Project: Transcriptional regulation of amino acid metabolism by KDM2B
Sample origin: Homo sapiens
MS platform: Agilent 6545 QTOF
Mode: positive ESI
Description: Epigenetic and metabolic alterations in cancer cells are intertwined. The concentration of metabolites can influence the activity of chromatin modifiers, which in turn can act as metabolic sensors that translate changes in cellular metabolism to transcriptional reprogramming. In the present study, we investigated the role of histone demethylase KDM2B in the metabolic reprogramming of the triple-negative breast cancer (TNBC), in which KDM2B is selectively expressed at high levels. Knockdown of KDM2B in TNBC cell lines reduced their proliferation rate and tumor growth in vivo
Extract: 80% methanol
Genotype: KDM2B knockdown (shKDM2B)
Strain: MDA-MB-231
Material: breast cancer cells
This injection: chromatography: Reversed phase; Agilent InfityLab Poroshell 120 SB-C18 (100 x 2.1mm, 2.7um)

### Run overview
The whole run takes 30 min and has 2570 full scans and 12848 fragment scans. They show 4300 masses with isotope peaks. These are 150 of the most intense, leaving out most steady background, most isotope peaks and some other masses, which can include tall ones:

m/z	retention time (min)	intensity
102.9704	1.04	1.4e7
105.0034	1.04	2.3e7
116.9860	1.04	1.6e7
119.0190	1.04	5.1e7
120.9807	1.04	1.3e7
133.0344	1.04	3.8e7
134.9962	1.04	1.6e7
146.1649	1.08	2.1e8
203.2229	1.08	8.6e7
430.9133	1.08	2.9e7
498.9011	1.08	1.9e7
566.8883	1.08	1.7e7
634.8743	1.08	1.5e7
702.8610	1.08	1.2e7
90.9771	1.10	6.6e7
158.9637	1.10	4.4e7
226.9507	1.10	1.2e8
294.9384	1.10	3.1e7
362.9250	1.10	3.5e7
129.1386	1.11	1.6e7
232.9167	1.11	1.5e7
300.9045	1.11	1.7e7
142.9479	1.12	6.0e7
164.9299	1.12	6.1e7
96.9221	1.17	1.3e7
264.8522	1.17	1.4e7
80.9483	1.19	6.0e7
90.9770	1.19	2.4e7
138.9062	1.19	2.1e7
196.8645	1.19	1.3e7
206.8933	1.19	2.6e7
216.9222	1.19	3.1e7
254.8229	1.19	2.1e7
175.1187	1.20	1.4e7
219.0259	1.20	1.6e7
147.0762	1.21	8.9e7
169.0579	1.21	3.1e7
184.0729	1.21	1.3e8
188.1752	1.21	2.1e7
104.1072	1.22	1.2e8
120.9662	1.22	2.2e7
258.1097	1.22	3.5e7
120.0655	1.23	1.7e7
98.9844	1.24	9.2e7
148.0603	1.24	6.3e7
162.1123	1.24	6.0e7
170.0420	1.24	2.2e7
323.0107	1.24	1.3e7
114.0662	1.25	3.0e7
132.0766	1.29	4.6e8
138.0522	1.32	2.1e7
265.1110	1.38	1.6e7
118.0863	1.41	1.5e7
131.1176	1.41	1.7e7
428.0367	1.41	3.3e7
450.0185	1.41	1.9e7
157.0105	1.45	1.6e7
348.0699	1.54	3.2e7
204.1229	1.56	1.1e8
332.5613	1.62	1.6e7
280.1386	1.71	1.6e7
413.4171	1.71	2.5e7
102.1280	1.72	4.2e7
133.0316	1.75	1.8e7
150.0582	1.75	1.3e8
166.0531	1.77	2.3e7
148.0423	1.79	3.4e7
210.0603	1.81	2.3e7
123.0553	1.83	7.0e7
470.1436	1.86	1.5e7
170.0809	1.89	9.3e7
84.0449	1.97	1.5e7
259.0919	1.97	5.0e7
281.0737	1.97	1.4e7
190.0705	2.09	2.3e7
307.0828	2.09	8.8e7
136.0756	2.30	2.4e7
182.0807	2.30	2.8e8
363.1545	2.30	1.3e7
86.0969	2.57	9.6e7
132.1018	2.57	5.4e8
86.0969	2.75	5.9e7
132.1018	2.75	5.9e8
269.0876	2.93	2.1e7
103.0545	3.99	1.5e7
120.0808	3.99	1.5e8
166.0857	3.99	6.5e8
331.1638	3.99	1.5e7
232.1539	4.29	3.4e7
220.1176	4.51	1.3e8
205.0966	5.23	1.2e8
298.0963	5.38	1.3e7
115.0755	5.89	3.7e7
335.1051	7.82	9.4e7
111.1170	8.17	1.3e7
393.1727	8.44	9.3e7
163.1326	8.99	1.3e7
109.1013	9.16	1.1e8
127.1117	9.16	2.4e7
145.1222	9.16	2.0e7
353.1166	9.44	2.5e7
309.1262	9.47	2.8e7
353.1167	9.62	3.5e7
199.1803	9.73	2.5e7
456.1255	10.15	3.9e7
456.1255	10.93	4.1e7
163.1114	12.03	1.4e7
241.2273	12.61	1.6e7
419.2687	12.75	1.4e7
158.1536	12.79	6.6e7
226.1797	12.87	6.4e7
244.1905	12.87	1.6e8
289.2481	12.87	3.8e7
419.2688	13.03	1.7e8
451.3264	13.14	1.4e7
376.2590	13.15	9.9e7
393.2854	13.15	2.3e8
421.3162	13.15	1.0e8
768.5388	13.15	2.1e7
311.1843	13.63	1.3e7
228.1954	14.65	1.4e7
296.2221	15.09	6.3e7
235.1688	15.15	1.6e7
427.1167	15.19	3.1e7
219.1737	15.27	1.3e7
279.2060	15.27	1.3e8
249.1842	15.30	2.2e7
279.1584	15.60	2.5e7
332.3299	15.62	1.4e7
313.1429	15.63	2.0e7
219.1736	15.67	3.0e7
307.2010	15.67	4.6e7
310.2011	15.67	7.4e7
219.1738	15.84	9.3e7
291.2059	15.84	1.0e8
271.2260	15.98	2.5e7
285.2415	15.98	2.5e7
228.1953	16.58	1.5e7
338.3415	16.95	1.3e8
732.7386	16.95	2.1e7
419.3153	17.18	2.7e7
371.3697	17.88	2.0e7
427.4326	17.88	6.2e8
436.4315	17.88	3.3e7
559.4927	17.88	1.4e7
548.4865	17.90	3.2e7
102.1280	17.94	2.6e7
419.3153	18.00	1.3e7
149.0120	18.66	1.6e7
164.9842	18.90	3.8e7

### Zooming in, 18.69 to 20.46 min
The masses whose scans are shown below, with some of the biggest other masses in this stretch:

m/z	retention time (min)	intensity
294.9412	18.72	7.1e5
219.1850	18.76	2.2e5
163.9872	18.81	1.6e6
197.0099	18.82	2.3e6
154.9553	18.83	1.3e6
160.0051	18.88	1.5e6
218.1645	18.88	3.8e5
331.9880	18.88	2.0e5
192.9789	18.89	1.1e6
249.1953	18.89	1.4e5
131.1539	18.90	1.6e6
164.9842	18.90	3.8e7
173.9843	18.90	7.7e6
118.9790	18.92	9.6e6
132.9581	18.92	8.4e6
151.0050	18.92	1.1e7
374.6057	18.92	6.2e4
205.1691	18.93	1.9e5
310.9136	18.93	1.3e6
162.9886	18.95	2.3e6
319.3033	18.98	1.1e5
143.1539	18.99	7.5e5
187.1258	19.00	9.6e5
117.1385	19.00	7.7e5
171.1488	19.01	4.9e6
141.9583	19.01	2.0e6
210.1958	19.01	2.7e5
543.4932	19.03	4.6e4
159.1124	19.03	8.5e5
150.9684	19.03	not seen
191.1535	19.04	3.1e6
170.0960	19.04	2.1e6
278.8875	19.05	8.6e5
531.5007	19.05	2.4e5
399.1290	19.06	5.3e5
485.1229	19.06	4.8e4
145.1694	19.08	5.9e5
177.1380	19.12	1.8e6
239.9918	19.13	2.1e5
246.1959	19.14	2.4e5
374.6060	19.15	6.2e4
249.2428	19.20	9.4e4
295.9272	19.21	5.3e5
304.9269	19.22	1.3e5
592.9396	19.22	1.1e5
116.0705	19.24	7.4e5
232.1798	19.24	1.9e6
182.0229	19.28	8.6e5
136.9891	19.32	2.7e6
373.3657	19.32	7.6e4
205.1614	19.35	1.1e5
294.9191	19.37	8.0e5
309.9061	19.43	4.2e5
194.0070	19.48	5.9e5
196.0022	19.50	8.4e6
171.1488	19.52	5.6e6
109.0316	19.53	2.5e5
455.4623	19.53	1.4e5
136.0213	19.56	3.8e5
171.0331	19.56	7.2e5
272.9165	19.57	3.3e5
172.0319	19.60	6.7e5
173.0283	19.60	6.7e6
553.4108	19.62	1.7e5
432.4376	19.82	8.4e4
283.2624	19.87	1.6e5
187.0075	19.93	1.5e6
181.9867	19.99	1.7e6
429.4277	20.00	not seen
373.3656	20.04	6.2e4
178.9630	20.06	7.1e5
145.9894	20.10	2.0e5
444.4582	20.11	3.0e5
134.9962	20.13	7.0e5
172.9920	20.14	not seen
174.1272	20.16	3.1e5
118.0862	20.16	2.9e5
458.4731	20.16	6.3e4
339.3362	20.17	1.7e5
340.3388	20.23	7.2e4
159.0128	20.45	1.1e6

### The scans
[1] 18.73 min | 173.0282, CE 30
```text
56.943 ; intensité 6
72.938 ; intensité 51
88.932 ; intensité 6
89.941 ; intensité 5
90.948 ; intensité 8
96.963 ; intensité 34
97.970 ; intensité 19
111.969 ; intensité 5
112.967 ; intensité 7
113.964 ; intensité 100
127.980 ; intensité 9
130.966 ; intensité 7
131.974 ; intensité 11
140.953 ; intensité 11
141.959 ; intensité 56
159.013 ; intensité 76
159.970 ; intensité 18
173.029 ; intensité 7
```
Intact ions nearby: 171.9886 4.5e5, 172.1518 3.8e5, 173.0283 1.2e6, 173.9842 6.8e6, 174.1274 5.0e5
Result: Likely inorganic or metal-containing ion.

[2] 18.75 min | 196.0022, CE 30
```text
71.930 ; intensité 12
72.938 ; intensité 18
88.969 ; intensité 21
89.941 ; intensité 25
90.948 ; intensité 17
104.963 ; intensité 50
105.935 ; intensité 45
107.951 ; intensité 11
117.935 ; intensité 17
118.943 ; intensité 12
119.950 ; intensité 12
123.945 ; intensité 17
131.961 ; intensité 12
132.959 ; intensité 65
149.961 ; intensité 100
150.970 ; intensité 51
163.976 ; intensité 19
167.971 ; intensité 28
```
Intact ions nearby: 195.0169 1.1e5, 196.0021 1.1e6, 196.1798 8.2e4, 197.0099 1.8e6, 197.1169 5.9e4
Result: Likely inorganic or metal-containing ion.

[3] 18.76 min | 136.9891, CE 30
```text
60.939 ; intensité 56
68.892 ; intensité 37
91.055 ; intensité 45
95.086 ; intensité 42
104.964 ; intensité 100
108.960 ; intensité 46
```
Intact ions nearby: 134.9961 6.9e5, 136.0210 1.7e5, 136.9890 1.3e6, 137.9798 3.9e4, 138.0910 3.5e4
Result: Likely inorganic or metal-containing ion.

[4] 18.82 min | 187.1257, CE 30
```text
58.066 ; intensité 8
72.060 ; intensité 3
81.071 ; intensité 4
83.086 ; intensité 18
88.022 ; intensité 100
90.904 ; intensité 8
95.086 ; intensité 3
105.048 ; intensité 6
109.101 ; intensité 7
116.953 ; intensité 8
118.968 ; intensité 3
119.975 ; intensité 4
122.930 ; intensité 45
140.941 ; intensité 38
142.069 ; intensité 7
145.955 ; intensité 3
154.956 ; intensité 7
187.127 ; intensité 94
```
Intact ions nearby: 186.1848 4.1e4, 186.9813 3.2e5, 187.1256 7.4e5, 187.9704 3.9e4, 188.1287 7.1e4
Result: Tentatively 3-cyclohexyl-1,1-dimethylthiourea, CN(C)C(=S)NC1CCCCC1 (C9H18N2S, [M+H]+).
Peaks: 58.066: C3H8N+ | 83.086: C6H11+ | 88.022: C3H6NS+ | 105.048: C3H9N2S+ | 109.101: C8H13+ | 142.069: C7H12NS+ | 187.127: precursor
Structure candidates for C9H18N2S [M+H]+, most likely first: 3-cyclohexyl-1,1-dimethylthiourea, CN(C)C(=S)NC1CCCCC1, p=0.62 | none of these, p=0.38

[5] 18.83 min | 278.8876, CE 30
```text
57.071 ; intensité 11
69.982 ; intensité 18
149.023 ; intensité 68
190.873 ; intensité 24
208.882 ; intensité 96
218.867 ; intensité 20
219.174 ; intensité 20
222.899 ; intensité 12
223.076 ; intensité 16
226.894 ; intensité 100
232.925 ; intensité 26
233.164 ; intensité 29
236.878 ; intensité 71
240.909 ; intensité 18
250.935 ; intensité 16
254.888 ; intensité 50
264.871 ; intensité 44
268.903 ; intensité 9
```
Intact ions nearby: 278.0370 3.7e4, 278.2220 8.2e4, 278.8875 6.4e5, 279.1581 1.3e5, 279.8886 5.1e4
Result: Likely inorganic or metal-containing ion.

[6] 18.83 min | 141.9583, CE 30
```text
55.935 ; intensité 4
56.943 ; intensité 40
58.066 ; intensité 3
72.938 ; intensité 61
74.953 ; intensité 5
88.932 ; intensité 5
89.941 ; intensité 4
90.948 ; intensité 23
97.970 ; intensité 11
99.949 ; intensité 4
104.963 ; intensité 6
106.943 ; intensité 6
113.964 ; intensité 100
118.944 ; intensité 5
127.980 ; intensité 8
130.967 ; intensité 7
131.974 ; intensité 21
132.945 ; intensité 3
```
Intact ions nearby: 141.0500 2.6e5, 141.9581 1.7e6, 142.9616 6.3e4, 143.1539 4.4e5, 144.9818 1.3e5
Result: Likely inorganic or metal-containing ion.

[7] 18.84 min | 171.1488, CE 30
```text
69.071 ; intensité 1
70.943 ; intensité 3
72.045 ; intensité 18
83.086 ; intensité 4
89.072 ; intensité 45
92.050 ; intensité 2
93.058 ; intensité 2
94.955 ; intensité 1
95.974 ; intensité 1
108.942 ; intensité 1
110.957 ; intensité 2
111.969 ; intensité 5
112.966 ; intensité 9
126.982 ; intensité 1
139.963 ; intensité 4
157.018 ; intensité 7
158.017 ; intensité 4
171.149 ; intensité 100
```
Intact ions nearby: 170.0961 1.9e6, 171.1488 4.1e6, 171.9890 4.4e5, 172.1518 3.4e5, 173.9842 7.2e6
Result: C9H19N2O+; most likely C9H18N2O as [M+H]+. No structure assigned. This scan alone may not settle the call.
Peaks: 72.045: C3H6NO+ | 83.086: C6H11+ | 89.072: C3H9N2O+ | 171.149: precursor

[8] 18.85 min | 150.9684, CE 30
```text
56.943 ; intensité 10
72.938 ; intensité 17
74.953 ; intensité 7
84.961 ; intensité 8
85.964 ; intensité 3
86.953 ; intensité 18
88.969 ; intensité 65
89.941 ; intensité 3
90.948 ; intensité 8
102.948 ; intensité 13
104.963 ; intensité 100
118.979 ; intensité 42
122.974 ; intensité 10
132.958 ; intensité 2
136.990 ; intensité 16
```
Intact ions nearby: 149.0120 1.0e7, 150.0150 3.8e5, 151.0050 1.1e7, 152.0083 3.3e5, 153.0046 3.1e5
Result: Likely inorganic or metal-containing ion.

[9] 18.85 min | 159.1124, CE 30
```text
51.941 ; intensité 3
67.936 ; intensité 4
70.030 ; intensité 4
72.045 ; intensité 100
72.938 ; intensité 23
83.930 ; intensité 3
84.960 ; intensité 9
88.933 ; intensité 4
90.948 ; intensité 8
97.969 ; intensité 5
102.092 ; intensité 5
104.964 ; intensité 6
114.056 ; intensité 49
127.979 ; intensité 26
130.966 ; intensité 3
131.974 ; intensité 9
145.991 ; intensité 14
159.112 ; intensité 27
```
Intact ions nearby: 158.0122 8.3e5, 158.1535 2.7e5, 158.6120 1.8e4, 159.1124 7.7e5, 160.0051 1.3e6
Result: Tentatively N,N-dimethylmorpholine-4-carboxamide, CN(C)C(=O)N1CCOCC1 (C7H14N2O2, [M+H]+).
Peaks: 72.045: C3H6NO+ | 102.092: C5H12NO+ | 114.056: C5H8NO2+ | 159.112: precursor
Structure candidates for C7H14N2O2 [M+H]+, most likely first: N,N-dimethylmorpholine-4-carboxamide, CN(C)C(=O)N1CCOCC1, p=0.54 | none of these, p=0.46

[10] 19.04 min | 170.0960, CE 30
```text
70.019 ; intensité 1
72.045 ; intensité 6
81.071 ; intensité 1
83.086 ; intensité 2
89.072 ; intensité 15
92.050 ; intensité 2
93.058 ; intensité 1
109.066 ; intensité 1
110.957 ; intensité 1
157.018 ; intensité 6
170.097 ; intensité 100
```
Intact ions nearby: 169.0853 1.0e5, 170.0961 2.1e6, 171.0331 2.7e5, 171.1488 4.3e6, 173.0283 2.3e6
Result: Ion formula C12H12N+; adduct and structure open.

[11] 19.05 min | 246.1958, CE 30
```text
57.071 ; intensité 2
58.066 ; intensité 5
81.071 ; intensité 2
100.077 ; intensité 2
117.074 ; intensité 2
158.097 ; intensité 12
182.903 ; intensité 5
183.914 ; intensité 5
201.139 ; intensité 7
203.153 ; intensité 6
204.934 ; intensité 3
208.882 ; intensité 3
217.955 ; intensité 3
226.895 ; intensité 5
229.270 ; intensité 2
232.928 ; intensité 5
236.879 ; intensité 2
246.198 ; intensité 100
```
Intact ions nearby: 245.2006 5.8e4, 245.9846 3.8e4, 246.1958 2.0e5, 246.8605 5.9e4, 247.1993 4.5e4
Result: Mass differences fit C2H7N to 201.139. Fragments with one fitting formula: 158.097 C11H12N+, 81.071 C6H9+, 57.071 C4H9+.

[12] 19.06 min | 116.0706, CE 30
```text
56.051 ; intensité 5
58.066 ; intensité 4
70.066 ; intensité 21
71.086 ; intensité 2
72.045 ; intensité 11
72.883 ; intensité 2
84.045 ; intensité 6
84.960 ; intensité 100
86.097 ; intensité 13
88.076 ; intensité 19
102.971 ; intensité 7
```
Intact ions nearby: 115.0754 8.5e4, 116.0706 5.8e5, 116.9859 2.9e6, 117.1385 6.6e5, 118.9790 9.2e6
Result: C5H10NO2+; most likely C5H9NO2 as [M+H]+. No structure assigned. Some main peaks are unassigned, so the spectrum may be mixed.

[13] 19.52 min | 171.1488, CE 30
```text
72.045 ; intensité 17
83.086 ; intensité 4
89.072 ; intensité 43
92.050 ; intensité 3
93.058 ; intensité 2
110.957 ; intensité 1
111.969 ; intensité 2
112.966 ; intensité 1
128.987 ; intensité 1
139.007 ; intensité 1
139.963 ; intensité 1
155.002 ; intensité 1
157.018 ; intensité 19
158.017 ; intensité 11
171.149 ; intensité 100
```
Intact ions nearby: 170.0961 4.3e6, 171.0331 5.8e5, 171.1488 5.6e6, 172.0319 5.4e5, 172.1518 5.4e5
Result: C9H19N2O+; most likely C9H18N2O as [M+H]+. No structure assigned.
Peaks: 72.045: C3H6NO+ | 83.086: C6H11+ | 89.072: C3H9N2O+ | 92.050: C6H6N+ | 171.149: precursor
Structure candidates for C9H18N2O [M+H]+, most likely first: 3-Cyclohexyl-1,1-dimethylurea, CN(C)C(=O)NC1CCCCC1, p=0.41 | none of these, p=0.59

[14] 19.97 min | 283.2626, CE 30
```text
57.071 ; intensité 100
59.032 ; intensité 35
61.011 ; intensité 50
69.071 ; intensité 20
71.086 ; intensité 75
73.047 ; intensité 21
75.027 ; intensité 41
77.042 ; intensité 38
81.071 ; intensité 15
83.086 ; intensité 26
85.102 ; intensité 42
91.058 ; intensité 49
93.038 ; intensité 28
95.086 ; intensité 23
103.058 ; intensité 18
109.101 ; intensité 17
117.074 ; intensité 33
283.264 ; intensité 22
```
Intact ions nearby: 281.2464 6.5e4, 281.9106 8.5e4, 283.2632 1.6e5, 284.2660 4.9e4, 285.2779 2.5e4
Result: Ion formula C18H35O2+; adduct and structure open.

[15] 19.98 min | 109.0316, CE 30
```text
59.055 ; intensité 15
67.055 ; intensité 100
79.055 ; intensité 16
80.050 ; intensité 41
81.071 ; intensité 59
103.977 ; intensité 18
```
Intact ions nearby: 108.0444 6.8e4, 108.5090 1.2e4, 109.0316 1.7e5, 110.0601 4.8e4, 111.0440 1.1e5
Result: Unknown.

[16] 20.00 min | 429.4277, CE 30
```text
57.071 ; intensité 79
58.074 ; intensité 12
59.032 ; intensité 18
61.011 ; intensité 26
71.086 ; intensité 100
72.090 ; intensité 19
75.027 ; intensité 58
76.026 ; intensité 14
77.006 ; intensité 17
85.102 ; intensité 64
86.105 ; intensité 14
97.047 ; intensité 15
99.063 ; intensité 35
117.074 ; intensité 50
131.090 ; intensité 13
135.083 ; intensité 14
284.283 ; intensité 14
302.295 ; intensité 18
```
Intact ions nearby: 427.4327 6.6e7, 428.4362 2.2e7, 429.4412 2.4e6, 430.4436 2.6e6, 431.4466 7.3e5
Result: Fragments with one fitting formula: 85.102 C6H13+, 71.086 C5H11+.

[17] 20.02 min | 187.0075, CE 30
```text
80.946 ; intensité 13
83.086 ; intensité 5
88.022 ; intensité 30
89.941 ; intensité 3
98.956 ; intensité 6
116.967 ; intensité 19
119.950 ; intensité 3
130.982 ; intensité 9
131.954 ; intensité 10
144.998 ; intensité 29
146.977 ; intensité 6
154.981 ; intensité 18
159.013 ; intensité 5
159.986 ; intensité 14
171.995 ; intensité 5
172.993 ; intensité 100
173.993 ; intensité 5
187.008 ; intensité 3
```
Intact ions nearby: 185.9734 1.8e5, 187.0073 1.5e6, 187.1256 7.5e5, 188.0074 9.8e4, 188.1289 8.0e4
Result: Mass differences fit CH4O to 154.981, C2H2O to 144.998.

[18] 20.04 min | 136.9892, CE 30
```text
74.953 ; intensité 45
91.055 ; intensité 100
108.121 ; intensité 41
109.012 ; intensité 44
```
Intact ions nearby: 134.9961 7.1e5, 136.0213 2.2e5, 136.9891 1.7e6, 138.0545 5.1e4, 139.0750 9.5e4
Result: Likely inorganic or metal-containing ion. This scan alone may not settle the call.

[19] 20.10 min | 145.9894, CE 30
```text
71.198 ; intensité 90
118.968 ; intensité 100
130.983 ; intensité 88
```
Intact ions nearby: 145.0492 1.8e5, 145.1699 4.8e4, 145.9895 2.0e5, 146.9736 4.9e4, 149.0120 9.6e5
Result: Likely inorganic or metal-containing ion. This scan alone may not settle the call.

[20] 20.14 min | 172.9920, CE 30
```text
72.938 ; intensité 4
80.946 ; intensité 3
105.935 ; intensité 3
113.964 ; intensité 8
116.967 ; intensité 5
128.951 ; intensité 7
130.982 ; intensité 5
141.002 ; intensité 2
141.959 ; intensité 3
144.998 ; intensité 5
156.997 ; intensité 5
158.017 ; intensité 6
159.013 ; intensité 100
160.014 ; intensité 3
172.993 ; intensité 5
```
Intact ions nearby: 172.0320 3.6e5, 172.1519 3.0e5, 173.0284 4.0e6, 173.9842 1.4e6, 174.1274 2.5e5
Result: Likely inorganic or metal-containing ion.

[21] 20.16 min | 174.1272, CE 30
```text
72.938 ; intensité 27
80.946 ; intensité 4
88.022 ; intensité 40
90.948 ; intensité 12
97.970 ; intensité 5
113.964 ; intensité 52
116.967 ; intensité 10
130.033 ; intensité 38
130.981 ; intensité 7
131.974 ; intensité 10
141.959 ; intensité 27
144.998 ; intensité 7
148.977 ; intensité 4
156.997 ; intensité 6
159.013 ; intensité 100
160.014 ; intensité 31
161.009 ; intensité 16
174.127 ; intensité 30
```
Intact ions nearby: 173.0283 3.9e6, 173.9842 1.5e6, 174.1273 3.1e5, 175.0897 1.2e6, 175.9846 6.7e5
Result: Ion formula probably C12H16N+. The call may need more than this one scan. Some main peaks are unassigned, so the spectrum may be mixed. The spectrum may be mixed.

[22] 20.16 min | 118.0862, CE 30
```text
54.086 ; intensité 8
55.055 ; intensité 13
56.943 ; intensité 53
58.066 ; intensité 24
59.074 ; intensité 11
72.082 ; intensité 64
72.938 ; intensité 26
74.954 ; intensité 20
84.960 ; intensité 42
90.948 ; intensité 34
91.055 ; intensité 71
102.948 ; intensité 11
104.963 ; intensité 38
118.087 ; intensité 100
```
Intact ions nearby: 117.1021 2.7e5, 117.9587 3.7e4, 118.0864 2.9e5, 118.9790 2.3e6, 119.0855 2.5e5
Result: Ion formula C5H12NO2+; adduct and structure open. Some main peaks are unassigned, so the spectrum may be mixed.

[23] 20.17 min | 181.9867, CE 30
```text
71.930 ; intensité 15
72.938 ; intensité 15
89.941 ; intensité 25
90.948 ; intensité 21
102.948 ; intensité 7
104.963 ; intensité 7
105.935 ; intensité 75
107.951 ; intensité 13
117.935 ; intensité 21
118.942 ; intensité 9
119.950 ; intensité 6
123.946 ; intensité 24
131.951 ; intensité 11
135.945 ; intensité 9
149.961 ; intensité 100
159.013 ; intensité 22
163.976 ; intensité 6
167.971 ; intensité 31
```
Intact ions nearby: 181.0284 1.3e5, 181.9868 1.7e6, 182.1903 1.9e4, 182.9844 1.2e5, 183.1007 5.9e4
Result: Likely inorganic or metal-containing ion.

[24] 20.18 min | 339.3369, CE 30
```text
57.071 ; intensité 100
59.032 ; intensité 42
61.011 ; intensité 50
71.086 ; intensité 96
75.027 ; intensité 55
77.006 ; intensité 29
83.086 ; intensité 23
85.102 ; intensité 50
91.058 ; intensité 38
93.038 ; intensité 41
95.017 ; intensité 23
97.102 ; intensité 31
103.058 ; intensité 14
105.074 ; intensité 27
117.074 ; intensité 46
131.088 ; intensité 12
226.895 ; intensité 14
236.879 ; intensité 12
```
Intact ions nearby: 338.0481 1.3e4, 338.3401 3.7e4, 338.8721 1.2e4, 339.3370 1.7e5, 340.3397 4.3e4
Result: Fragments with one fitting formula: 97.102 C7H13+, 85.102 C6H13+, 83.086 C6H11+, 71.086 C5H11+.

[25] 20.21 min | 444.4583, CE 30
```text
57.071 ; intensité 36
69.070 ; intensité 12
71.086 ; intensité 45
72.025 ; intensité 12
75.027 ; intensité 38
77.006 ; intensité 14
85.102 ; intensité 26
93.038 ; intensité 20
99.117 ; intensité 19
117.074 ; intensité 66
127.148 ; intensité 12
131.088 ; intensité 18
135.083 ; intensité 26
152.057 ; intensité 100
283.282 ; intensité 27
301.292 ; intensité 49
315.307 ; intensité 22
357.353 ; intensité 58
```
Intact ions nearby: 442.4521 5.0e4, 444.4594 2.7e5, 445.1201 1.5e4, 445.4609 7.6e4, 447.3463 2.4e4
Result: Fragments with one fitting formula: 127.148 C9H19+, 99.117 C7H15+, 85.102 C6H13+, 71.086 C5H11+, 69.070 C5H9+.

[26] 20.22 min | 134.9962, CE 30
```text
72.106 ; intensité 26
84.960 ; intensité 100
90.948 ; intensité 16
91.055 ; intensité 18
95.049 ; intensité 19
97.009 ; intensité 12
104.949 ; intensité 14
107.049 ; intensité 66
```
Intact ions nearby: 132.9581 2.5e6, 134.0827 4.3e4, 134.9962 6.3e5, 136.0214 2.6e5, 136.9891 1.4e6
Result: Unknown.

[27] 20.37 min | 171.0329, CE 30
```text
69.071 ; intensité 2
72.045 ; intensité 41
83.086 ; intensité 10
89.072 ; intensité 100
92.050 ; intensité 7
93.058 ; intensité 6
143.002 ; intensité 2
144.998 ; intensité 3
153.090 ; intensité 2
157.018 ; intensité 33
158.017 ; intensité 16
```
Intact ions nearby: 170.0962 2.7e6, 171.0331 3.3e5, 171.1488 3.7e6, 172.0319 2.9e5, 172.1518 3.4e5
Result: Fragments with one fitting formula: 92.050 C6H6N+. The spectrum may be mixed.

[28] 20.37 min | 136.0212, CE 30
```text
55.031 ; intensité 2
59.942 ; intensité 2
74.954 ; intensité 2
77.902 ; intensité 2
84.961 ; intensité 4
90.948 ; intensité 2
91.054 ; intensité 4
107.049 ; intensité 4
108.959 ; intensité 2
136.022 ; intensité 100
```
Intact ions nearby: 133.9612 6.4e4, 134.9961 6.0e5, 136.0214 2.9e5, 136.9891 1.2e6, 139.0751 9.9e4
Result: Ion formula probably C7H6NS+. This scan alone may not settle the call.

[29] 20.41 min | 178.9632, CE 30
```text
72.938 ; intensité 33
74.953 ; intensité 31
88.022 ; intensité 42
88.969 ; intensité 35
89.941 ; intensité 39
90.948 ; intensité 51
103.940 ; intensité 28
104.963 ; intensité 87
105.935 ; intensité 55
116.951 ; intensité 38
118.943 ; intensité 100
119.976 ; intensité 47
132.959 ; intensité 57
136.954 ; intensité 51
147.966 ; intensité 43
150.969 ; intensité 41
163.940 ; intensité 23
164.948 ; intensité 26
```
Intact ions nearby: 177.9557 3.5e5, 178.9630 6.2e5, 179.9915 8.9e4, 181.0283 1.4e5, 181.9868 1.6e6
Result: Likely inorganic or metal-containing ion.

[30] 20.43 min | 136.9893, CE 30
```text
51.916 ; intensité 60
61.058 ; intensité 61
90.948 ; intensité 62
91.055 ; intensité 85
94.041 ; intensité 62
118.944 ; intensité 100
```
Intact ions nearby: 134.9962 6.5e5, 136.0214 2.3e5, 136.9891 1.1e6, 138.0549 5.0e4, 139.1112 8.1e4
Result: Likely inorganic or metal-containing ion. This scan alone may not settle the call.

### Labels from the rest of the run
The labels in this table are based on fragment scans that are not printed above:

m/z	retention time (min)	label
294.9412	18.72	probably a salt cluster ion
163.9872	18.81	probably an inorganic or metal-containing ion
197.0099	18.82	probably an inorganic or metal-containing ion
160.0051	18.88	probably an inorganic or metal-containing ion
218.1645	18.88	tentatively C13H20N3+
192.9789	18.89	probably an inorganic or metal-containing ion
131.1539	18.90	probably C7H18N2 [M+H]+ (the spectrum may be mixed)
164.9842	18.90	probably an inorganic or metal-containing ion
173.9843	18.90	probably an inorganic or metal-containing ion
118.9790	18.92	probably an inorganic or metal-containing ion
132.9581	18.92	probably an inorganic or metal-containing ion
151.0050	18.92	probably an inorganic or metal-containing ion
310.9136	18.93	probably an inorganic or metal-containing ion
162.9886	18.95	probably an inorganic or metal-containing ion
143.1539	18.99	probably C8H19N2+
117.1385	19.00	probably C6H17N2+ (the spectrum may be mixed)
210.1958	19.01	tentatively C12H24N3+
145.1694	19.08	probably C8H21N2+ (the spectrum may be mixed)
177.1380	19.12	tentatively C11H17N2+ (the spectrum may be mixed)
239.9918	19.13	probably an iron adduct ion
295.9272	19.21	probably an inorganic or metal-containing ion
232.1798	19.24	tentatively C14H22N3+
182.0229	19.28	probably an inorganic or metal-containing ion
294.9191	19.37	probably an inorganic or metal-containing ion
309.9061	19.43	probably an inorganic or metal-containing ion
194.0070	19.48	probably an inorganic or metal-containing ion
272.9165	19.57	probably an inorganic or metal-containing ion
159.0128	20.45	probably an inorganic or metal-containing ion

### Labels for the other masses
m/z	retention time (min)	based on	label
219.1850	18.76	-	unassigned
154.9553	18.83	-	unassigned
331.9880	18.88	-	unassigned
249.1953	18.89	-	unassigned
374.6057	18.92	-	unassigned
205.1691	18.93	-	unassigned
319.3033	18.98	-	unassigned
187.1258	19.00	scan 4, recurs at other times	tentatively 3-cyclohexyl-1,1-dimethylthiourea, C9H18N2S [M+H]+ (perhaps background, or a peak's tail)
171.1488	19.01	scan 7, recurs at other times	probably C9H18N2O [M+H]+ (perhaps background, or a peak's tail)
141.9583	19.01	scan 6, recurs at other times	probably an inorganic or metal-containing ion (perhaps background, or a peak's tail)
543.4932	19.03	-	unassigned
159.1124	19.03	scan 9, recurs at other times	tentatively N,N-dimethylmorpholine-4-carboxamide, C7H14N2O2 [M+H]+ (perhaps background, or a peak's tail)
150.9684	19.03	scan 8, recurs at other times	probably an inorganic or metal-containing ion (not in the survey scan, so doubtful) (perhaps background, or a peak's tail)
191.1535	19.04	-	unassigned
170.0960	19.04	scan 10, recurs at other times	probably C12H12N+ (perhaps background, or a peak's tail)
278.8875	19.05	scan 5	probably an inorganic or metal-containing ion
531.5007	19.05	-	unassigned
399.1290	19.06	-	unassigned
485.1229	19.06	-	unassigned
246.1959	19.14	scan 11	unassigned
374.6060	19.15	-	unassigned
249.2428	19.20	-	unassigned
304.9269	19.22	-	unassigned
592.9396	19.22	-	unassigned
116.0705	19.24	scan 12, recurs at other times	probably C5H9NO2 [M+H]+ (the spectrum may be mixed) (perhaps background, or a peak's tail)
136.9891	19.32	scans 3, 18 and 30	probably an inorganic or metal-containing ion
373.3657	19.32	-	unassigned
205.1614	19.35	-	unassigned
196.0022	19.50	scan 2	probably an inorganic or metal-containing ion
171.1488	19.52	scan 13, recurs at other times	probably C9H18N2O [M+H]+ (perhaps background, or a peak's tail)
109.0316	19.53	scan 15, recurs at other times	unassigned (perhaps background, or a peak's tail)
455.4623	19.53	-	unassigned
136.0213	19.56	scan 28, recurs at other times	tentatively C7H6NS+ (perhaps background, or a peak's tail)
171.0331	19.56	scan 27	unassigned
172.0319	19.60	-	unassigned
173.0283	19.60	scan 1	probably an inorganic or metal-containing ion
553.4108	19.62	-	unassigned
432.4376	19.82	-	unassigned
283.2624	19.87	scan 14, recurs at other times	probably C18H35O2+ (perhaps background, or a peak's tail)
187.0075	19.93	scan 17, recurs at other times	unassigned (perhaps background, or a peak's tail)
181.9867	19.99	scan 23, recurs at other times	probably an inorganic or metal-containing ion (perhaps background, or a peak's tail)
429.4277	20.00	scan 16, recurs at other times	unassigned (perhaps background, or a peak's tail)
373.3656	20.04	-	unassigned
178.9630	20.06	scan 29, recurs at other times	probably an inorganic or metal-containing ion (perhaps background, or a peak's tail)
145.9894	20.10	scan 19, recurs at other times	probably an inorganic or metal-containing ion (perhaps background, or a peak's tail)
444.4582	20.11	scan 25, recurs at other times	unassigned (perhaps background, or a peak's tail)
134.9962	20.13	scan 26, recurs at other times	unassigned (perhaps background, or a peak's tail)
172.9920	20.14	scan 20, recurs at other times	probably an inorganic or metal-containing ion (not in the survey scan, so doubtful) (perhaps background, or a peak's tail)
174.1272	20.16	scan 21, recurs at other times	tentatively C12H16N+ (the spectrum may be mixed) (perhaps background, or a peak's tail)
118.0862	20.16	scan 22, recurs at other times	probably C5H12NO2+ (the spectrum may be mixed) (perhaps background, or a peak's tail)
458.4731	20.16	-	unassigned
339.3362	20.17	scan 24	unassigned
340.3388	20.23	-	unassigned